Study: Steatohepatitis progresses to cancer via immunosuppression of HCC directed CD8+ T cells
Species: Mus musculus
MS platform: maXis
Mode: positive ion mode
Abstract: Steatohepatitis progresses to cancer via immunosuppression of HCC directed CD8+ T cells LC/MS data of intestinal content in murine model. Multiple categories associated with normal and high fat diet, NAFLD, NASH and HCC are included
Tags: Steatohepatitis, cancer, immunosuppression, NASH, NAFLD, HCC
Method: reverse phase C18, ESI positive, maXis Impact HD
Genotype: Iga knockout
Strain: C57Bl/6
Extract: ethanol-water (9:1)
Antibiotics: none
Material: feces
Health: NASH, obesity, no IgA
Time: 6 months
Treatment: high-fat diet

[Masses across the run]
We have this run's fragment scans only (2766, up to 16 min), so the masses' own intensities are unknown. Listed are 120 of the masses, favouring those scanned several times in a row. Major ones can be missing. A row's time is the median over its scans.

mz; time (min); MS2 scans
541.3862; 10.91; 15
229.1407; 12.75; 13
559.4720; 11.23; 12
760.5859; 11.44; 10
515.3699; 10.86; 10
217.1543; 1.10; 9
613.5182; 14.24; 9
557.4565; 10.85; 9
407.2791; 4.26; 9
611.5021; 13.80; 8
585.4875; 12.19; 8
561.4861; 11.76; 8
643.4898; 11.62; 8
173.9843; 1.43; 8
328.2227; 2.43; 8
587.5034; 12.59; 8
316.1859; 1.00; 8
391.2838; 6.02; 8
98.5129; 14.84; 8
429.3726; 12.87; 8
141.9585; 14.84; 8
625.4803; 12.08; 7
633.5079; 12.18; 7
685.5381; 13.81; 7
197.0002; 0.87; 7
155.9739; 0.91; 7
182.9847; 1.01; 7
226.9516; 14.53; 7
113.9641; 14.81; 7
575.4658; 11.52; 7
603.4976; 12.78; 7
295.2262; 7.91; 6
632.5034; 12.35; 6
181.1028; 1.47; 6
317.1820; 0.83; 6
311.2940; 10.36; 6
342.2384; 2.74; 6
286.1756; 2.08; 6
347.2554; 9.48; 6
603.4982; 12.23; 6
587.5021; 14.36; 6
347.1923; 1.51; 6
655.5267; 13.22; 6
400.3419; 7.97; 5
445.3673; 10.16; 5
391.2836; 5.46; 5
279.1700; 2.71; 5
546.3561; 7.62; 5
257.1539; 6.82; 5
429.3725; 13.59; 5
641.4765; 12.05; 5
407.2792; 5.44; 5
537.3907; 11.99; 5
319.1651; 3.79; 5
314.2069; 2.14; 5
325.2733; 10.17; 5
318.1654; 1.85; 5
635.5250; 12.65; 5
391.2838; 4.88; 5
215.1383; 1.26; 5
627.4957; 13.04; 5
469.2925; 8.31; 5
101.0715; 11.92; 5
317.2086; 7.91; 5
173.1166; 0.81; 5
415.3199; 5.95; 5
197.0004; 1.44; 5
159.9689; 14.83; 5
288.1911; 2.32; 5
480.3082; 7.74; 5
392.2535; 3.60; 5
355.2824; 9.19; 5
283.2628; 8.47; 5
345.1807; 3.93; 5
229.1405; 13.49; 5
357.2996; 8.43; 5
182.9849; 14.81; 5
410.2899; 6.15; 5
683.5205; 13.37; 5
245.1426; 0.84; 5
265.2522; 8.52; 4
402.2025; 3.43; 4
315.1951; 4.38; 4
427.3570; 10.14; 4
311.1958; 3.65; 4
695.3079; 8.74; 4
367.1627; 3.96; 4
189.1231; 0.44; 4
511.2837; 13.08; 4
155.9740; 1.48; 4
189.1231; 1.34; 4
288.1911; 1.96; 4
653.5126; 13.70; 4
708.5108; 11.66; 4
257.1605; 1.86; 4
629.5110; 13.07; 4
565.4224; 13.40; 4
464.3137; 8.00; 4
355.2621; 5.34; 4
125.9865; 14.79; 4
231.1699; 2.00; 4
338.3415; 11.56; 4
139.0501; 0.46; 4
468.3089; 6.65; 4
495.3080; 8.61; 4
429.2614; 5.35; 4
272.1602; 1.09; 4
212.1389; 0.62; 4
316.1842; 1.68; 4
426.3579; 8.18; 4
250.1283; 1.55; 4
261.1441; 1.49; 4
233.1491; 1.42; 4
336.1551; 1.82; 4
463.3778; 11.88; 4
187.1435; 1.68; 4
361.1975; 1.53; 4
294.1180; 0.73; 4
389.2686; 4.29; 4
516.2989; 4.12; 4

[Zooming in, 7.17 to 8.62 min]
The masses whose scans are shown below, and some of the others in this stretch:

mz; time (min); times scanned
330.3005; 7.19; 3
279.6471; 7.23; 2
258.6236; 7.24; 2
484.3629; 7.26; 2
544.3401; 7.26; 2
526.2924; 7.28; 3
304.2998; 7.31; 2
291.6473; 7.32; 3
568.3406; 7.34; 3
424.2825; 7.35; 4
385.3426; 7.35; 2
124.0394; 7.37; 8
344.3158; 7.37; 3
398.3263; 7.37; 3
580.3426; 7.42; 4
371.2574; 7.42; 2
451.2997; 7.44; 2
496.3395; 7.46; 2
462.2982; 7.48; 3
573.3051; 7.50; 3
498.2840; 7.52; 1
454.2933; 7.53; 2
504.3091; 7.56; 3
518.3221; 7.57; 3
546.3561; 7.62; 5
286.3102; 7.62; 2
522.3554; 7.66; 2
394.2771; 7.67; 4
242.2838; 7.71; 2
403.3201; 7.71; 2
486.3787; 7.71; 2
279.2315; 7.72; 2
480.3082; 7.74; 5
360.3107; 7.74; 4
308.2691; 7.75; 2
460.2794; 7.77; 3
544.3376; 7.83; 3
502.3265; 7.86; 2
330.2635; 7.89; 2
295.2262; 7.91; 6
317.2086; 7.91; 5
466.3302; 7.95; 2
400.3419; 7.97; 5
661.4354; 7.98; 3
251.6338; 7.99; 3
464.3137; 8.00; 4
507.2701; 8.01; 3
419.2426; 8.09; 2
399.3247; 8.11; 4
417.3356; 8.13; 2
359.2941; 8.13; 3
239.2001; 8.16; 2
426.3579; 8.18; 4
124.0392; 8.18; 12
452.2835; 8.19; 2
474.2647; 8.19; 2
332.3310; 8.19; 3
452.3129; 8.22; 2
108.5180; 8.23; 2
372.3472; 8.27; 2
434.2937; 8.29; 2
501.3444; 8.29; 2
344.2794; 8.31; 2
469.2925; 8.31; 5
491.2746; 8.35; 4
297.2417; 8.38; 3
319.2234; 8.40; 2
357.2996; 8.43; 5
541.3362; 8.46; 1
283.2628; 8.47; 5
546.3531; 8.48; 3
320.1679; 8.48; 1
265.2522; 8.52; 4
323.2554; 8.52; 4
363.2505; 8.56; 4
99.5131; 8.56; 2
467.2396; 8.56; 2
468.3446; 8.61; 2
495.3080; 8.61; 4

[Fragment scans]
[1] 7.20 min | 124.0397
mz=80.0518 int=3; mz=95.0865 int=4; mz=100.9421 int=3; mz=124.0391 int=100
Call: Composition C6H6NO2+; not identified further. This scan alone may not settle the call.

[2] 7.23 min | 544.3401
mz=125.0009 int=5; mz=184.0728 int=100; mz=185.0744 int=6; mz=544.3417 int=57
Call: Tentatively the lipid LPC 20:4 (C28H50NO7P, [M+H]+).
Assigned peaks:
  m/z 184.0728 C5H15NO4P+
  m/z 544.3417 precursor

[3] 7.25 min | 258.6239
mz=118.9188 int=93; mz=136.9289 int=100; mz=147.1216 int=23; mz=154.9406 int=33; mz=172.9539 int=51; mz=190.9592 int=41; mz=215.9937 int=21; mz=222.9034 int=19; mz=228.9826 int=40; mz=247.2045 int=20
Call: Reads as inorganic or metal-containing ion. This scan alone may not settle the call.

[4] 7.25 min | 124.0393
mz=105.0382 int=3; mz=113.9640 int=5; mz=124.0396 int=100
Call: Best ion formula, uncertain: C6H6NO2+. This scan alone may not settle the call.

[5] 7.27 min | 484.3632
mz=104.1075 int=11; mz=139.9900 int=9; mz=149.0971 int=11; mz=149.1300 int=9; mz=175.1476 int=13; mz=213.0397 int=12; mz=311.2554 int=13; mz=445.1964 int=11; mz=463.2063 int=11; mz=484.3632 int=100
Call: Best ion formula, uncertain: C27H50NO6+. This scan alone may not settle the call.

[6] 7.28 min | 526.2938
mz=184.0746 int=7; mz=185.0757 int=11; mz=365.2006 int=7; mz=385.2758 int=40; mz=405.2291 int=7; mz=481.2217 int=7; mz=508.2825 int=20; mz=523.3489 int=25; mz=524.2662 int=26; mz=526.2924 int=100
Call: Composition C27H45NO7P+; not identified further. This scan alone may not settle the call.

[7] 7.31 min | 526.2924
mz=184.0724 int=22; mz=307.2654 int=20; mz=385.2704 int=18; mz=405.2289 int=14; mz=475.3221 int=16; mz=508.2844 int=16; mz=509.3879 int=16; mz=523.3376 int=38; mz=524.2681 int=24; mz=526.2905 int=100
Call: Best ion formula, uncertain: C27H45NO7P+. This scan alone may not settle the call.

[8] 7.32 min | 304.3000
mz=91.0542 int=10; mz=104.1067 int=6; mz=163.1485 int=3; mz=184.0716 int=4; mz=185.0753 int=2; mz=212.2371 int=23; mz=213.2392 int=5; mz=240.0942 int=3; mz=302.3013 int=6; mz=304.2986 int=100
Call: Tentatively Benzododecinium, CCCCCCCCCCCC[N+](C)(C)Cc1ccccc1 or a related isomer (C21H38N, [M]+). Class: Benzene and substituted derivatives.
Assigned peaks:
  m/z 91.0542 C7H7+
  m/z 163.1485 C12H19+
  m/z 212.2371 C14H30N+ (loss of C7H8)
  m/z 304.2986 precursor

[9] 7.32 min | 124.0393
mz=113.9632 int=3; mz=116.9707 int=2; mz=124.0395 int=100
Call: Best ion formula, uncertain: C6H6NO2+. This scan alone may not settle the call.

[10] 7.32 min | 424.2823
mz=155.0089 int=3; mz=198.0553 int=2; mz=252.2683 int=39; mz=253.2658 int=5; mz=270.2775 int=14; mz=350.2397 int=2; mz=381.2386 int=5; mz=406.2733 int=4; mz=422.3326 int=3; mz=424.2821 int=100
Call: Best ion formula, uncertain: C20H43NO6P+. This scan alone may not settle the call.
Assigned peaks:
  m/z 252.2683 C17H34N+
  m/z 381.2386 C18H38O6P+ (loss of C2H5N)
  m/z 406.2733 C20H41NO5P+ (loss of H2O)
  m/z 424.2821 precursor

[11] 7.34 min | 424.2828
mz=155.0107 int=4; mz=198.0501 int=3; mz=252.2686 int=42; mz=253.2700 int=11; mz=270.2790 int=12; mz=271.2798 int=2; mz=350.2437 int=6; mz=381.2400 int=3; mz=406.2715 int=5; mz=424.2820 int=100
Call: Tentatively the lipid LPE O-15:1 (C20H42NO6P, [M+H]+).
Assigned peaks:
  m/z 155.0107 C3H8O5P+
  m/z 252.2686 C17H34N+
  m/z 270.2790 C17H36NO+
  m/z 350.2437 C17H37NO4P+ (loss of C3H6O2)
  m/z 381.2400 C18H38O6P+ (loss of C2H5N)
  m/z 406.2715 C20H41NO5P+ (loss of H2O)
  m/z 424.2820 precursor

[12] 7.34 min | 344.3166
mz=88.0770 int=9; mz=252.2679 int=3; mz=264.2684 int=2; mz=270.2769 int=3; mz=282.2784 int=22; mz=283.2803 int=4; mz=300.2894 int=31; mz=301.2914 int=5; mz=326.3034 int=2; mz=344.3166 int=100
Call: Composition C20H42NO3+; not identified further. This scan alone may not settle the call.
Assigned peaks:
  m/z 252.2679 C17H34N+ (loss of C3H8O3)
  m/z 264.2684 C18H34N+
  m/z 282.2784 C18H36NO+ (loss of C2H6O2)
  m/z 300.2894 C18H38NO2+ (loss of C2H4O)
  m/z 344.3166 precursor

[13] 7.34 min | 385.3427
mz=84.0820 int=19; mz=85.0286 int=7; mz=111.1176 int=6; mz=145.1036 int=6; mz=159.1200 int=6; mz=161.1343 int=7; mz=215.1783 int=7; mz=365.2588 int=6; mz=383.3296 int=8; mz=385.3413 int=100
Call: Composition C22H45N2O3+; not identified further. This scan alone may not settle the call.

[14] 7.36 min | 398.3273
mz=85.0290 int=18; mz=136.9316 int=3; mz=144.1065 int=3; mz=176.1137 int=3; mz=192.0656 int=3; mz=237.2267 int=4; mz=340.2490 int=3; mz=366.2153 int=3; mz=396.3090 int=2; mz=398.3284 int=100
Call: Best ion formula, uncertain: C23H44NO4+.

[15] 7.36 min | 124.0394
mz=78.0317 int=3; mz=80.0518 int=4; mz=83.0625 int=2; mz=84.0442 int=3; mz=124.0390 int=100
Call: Composition C6H6NO2+; not identified further. This scan alone may not settle the call.

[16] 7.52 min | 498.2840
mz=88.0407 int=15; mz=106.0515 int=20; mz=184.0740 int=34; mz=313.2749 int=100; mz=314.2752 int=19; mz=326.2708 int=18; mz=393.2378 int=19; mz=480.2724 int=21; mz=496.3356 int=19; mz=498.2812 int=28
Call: Tentatively the lipid LPS 16:0 (C22H44NO9P, [M+H]+). This scan alone may not settle the call.
Assigned peaks:
  m/z 184.0740 C5H15NO4P+
  m/z 313.2749 C19H37O3+
  m/z 480.2724 C22H43NO8P+ (loss of H2O)
  m/z 498.2812 precursor

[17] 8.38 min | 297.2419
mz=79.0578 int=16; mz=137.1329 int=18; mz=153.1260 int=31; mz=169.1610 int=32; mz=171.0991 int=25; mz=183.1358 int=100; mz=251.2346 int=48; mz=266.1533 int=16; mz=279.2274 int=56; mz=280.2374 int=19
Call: Best ion formula, uncertain: C18H33O3+. Much of the strong signal is not assigned to this ion.

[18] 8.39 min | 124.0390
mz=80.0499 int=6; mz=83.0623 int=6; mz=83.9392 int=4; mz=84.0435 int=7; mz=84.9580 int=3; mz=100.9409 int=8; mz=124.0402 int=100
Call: Best ion formula, uncertain: C6H6NO2+.

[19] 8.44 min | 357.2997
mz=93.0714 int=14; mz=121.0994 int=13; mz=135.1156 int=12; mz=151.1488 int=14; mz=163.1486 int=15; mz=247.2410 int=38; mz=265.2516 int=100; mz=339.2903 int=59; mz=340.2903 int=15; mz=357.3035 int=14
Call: Composition C21H41O4+; not identified further. This scan alone may not settle the call.
Assigned peaks:
  m/z 151.1488 C11H19+
  m/z 163.1486 C12H19+
  m/z 247.2410 C18H31+
  m/z 265.2516 C18H33O+ (loss of C3H8O3)
  m/z 339.2903 C21H39O3+ (loss of H2O)
  m/z 357.3035 precursor

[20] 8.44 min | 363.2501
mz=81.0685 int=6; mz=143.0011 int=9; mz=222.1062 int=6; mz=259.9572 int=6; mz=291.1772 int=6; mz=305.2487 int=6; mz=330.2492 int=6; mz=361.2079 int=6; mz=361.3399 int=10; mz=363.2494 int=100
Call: Best ion formula, uncertain: C20H36NaO4+. This scan alone may not settle the call.

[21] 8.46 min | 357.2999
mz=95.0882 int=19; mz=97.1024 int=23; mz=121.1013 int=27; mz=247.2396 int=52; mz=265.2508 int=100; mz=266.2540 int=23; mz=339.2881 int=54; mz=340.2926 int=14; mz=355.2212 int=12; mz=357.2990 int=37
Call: Composition C21H41O4+; not identified further. This scan alone may not settle the call.

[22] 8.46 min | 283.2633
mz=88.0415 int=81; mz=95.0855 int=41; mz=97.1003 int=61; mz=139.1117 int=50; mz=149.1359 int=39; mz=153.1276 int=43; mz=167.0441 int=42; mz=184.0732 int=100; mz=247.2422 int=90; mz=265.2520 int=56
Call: Mass differences fit H2O to 265.2520, 2 H2O to 247.2422. Low-mass fragments fit 153.1276 C10H17O+, 139.1117 C9H15O+, 97.1003 C7H13+, 95.0855 C7H11+. No confident formula. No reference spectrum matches.

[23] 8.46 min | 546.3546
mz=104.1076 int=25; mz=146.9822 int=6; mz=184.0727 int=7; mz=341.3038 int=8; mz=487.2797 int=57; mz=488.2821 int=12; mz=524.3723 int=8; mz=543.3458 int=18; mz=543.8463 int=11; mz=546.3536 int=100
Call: Tentatively the lipid LPC 18:0 (C26H54NO7P, [M+Na]+).
Assigned peaks:
  m/z 104.1076 C5H14NO+
  m/z 146.9822 C2H5NaO4P+
  m/z 341.3038 C21H41O3+
  m/z 487.2797 C23H45NaO7P+ (loss of C3H9N)
  m/z 546.3536 precursor

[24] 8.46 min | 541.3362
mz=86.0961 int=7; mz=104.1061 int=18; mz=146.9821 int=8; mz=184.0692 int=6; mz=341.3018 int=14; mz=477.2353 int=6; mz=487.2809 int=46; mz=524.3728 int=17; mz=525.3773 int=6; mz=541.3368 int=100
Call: Low-mass fragments fit 86.0961 C5H12N+. No confident formula. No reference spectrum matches.

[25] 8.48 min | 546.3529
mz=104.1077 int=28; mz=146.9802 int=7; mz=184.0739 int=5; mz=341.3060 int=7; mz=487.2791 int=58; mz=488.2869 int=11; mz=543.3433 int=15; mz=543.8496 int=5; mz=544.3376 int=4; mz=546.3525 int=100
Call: Tentatively the lipid LPC 18:0 (C26H54NO7P, [M+Na]+).
Assigned peaks:
  m/z 104.1077 C5H14NO+
  m/z 341.3060 C21H41O3+
  m/z 487.2791 C23H45NaO7P+ (loss of C3H9N)
  m/z 546.3525 precursor

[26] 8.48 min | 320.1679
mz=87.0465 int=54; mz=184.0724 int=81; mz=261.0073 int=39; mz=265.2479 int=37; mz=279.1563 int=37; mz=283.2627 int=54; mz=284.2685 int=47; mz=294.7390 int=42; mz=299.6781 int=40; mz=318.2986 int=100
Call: No confident formula. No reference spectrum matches.

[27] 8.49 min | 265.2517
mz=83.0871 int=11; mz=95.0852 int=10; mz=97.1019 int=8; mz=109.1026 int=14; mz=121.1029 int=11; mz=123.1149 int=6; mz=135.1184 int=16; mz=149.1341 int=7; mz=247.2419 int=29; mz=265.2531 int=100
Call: Composition C18H33O+; not identified further.

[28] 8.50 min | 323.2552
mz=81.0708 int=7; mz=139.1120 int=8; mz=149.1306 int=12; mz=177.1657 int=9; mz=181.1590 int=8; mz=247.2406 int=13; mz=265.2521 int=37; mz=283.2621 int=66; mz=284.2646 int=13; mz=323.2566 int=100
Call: Best ion formula, uncertain: C18H36NaO3+.
Assigned peaks:
  m/z 139.1120 C9H15O+
  m/z 181.1590 C12H21O+
  m/z 265.2521 C18H33O+
  m/z 283.2621 C18H35O2+ (loss of HNaO)
  m/z 323.2566 precursor

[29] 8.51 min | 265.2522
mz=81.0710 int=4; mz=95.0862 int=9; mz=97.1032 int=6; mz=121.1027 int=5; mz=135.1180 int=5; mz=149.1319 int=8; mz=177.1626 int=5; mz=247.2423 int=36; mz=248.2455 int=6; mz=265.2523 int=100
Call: Composition C18H33O+; not identified further. This scan alone may not settle the call.
Assigned peaks:
  m/z 95.0862 C7H11+
  m/z 149.1319 C11H17+
  m/z 247.2423 C18H31+ (loss of H2O)
  m/z 265.2523 precursor

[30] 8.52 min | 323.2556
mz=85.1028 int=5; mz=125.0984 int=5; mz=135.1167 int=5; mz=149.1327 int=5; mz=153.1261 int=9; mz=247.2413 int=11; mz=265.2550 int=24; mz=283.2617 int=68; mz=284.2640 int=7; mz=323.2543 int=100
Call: Best ion formula, uncertain: C18H36NaO3+.
Assigned peaks:
  m/z 135.1167 C10H15+
  m/z 149.1327 C11H17+
  m/z 247.2413 C18H31+
  m/z 283.2617 C18H35O2+ (loss of HNaO)
  m/z 323.2543 precursor

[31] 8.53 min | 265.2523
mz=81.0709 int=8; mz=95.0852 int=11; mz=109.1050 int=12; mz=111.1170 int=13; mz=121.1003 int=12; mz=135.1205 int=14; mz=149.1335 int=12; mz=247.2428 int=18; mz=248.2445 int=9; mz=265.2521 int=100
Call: Composition C18H33O+; not identified further.

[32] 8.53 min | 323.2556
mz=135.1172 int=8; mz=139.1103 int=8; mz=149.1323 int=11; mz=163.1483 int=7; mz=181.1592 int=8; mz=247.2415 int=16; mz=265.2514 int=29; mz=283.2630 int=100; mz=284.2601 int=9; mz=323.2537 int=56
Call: Best ion formula, uncertain: C18H36NaO3+.
Assigned peaks:
  m/z 135.1172 C10H15+
  m/z 149.1323 C11H17+
  m/z 163.1483 C12H19+
  m/z 181.1592 C12H21O+
  m/z 247.2415 C18H31+
  m/z 265.2514 C18H33O+
  m/z 283.2630 C18H35O2+ (loss of HNaO)
  m/z 323.2537 precursor

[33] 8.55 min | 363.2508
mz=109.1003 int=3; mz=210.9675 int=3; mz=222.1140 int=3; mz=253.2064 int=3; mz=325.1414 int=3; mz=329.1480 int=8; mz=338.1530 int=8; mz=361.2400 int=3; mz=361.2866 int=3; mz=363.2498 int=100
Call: Best ion formula, uncertain: C20H36NaO4+. This scan alone may not settle the call.

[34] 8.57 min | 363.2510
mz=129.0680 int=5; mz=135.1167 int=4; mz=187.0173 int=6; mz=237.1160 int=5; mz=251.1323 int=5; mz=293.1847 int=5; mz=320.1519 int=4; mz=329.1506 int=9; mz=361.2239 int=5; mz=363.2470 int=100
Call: Low-mass fragments fit 135.1167 C10H15+. No confident formula. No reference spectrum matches.

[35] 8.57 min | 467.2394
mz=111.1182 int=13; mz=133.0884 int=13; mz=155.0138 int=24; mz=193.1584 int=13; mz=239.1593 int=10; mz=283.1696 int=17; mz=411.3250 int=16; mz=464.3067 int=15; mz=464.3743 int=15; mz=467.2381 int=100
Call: No confident formula. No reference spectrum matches.

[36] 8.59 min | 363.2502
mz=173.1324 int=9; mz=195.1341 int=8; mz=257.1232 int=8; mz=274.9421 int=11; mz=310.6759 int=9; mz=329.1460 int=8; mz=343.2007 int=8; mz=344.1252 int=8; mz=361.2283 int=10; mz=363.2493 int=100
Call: Best ion formula, uncertain: C20H36NaO4+. This scan alone may not settle the call.

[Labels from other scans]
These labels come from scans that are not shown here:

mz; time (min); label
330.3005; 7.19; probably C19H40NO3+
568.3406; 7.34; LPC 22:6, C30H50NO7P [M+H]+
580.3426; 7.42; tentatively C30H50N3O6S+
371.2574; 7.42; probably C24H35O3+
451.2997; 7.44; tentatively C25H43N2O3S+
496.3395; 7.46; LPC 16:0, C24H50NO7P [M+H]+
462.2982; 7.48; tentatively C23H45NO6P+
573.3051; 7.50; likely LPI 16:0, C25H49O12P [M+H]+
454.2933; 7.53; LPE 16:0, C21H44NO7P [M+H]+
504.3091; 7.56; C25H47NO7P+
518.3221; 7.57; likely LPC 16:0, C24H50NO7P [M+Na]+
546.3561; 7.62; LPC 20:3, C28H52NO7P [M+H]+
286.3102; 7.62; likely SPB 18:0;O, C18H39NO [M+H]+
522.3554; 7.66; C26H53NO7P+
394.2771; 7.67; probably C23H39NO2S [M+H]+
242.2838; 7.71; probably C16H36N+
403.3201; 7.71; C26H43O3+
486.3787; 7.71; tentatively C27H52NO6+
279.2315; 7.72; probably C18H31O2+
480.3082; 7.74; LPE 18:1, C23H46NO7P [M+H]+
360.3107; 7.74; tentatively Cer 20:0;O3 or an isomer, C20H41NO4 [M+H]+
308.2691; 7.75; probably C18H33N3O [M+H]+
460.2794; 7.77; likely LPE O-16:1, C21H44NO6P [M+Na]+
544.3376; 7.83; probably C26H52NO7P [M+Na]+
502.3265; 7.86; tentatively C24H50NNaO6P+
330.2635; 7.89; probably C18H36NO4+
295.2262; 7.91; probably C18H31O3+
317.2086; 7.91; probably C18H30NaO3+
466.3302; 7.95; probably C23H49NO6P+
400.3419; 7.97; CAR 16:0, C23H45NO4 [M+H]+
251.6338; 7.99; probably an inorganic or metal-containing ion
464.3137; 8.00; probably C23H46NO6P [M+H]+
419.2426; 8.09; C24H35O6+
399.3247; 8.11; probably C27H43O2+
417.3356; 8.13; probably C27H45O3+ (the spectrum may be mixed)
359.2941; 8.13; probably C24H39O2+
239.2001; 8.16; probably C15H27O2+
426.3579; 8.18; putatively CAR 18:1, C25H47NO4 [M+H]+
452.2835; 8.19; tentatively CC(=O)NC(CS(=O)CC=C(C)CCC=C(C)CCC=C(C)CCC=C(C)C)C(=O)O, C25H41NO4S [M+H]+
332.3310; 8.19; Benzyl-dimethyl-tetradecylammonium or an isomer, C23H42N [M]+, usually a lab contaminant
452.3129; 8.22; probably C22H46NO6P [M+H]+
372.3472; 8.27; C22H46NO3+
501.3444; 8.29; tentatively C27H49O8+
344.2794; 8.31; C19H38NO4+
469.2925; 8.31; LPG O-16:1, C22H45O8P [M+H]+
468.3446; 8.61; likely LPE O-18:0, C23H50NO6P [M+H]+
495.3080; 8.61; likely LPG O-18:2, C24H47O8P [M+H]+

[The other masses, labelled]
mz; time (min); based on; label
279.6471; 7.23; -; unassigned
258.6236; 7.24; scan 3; probably an inorganic or metal-containing ion
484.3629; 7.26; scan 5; tentatively C27H50NO6+
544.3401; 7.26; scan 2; tentatively LPC 20:4, C28H50NO7P [M+H]+
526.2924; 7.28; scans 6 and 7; probably C27H45NO7P+
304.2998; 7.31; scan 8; tentatively Benzododecinium or an isomer, C21H38N [M]+, usually a lab contaminant
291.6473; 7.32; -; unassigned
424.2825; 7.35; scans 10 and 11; tentatively LPE O-15:1, C20H42NO6P [M+H]+
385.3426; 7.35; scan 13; probably C22H45N2O3+
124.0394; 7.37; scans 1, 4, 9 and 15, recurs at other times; probably C6H6NO2+ (perhaps background, or a peak's tail)
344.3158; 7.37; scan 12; probably C20H42NO3+
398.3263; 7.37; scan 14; tentatively C23H44NO4+
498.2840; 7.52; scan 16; tentatively LPS 16:0, C22H44NO9P [M+H]+
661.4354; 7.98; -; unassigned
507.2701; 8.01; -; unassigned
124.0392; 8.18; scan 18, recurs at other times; tentatively C6H6NO2+ (perhaps background, or a peak's tail)
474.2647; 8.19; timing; probably [M+Na]+ of the molecule that gives 452.2835 (C25H41NO4S)
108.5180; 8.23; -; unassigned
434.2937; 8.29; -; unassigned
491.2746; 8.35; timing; probably [M+Na]+ of the molecule that gives 469.2925 (LPG O-16:1)
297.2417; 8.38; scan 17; tentatively C18H33O3+ (the spectrum may be mixed)
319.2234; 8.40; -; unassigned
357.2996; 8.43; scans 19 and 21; probably C21H41O4+
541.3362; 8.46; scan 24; unassigned
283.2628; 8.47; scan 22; unassigned
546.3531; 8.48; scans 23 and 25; tentatively LPC 18:0, C26H54NO7P [M+Na]+
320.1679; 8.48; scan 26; unassigned
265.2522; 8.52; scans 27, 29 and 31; probably C18H33O+
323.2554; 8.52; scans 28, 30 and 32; tentatively C18H36NaO3+
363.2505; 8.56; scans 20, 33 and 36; tentatively C20H36NaO4+
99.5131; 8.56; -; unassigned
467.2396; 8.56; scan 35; unassigned

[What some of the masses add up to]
- At 8.19 min, 2 masses probably come from one molecule, tentatively CC(=O)NC(CS(=O)CC=C(C)CCC=C(C)CCC=C(C)CCC=C(C)C)C(=O)O (C25H41NO4S): 452.2835 [M+H]+ and 474.2647 [M+Na]+.
- At 8.31 min, 2 masses probably come from one molecule, LPG O-16:1 (C22H45O8P): 469.2925 [M+H]+ and 491.2746 [M+Na]+.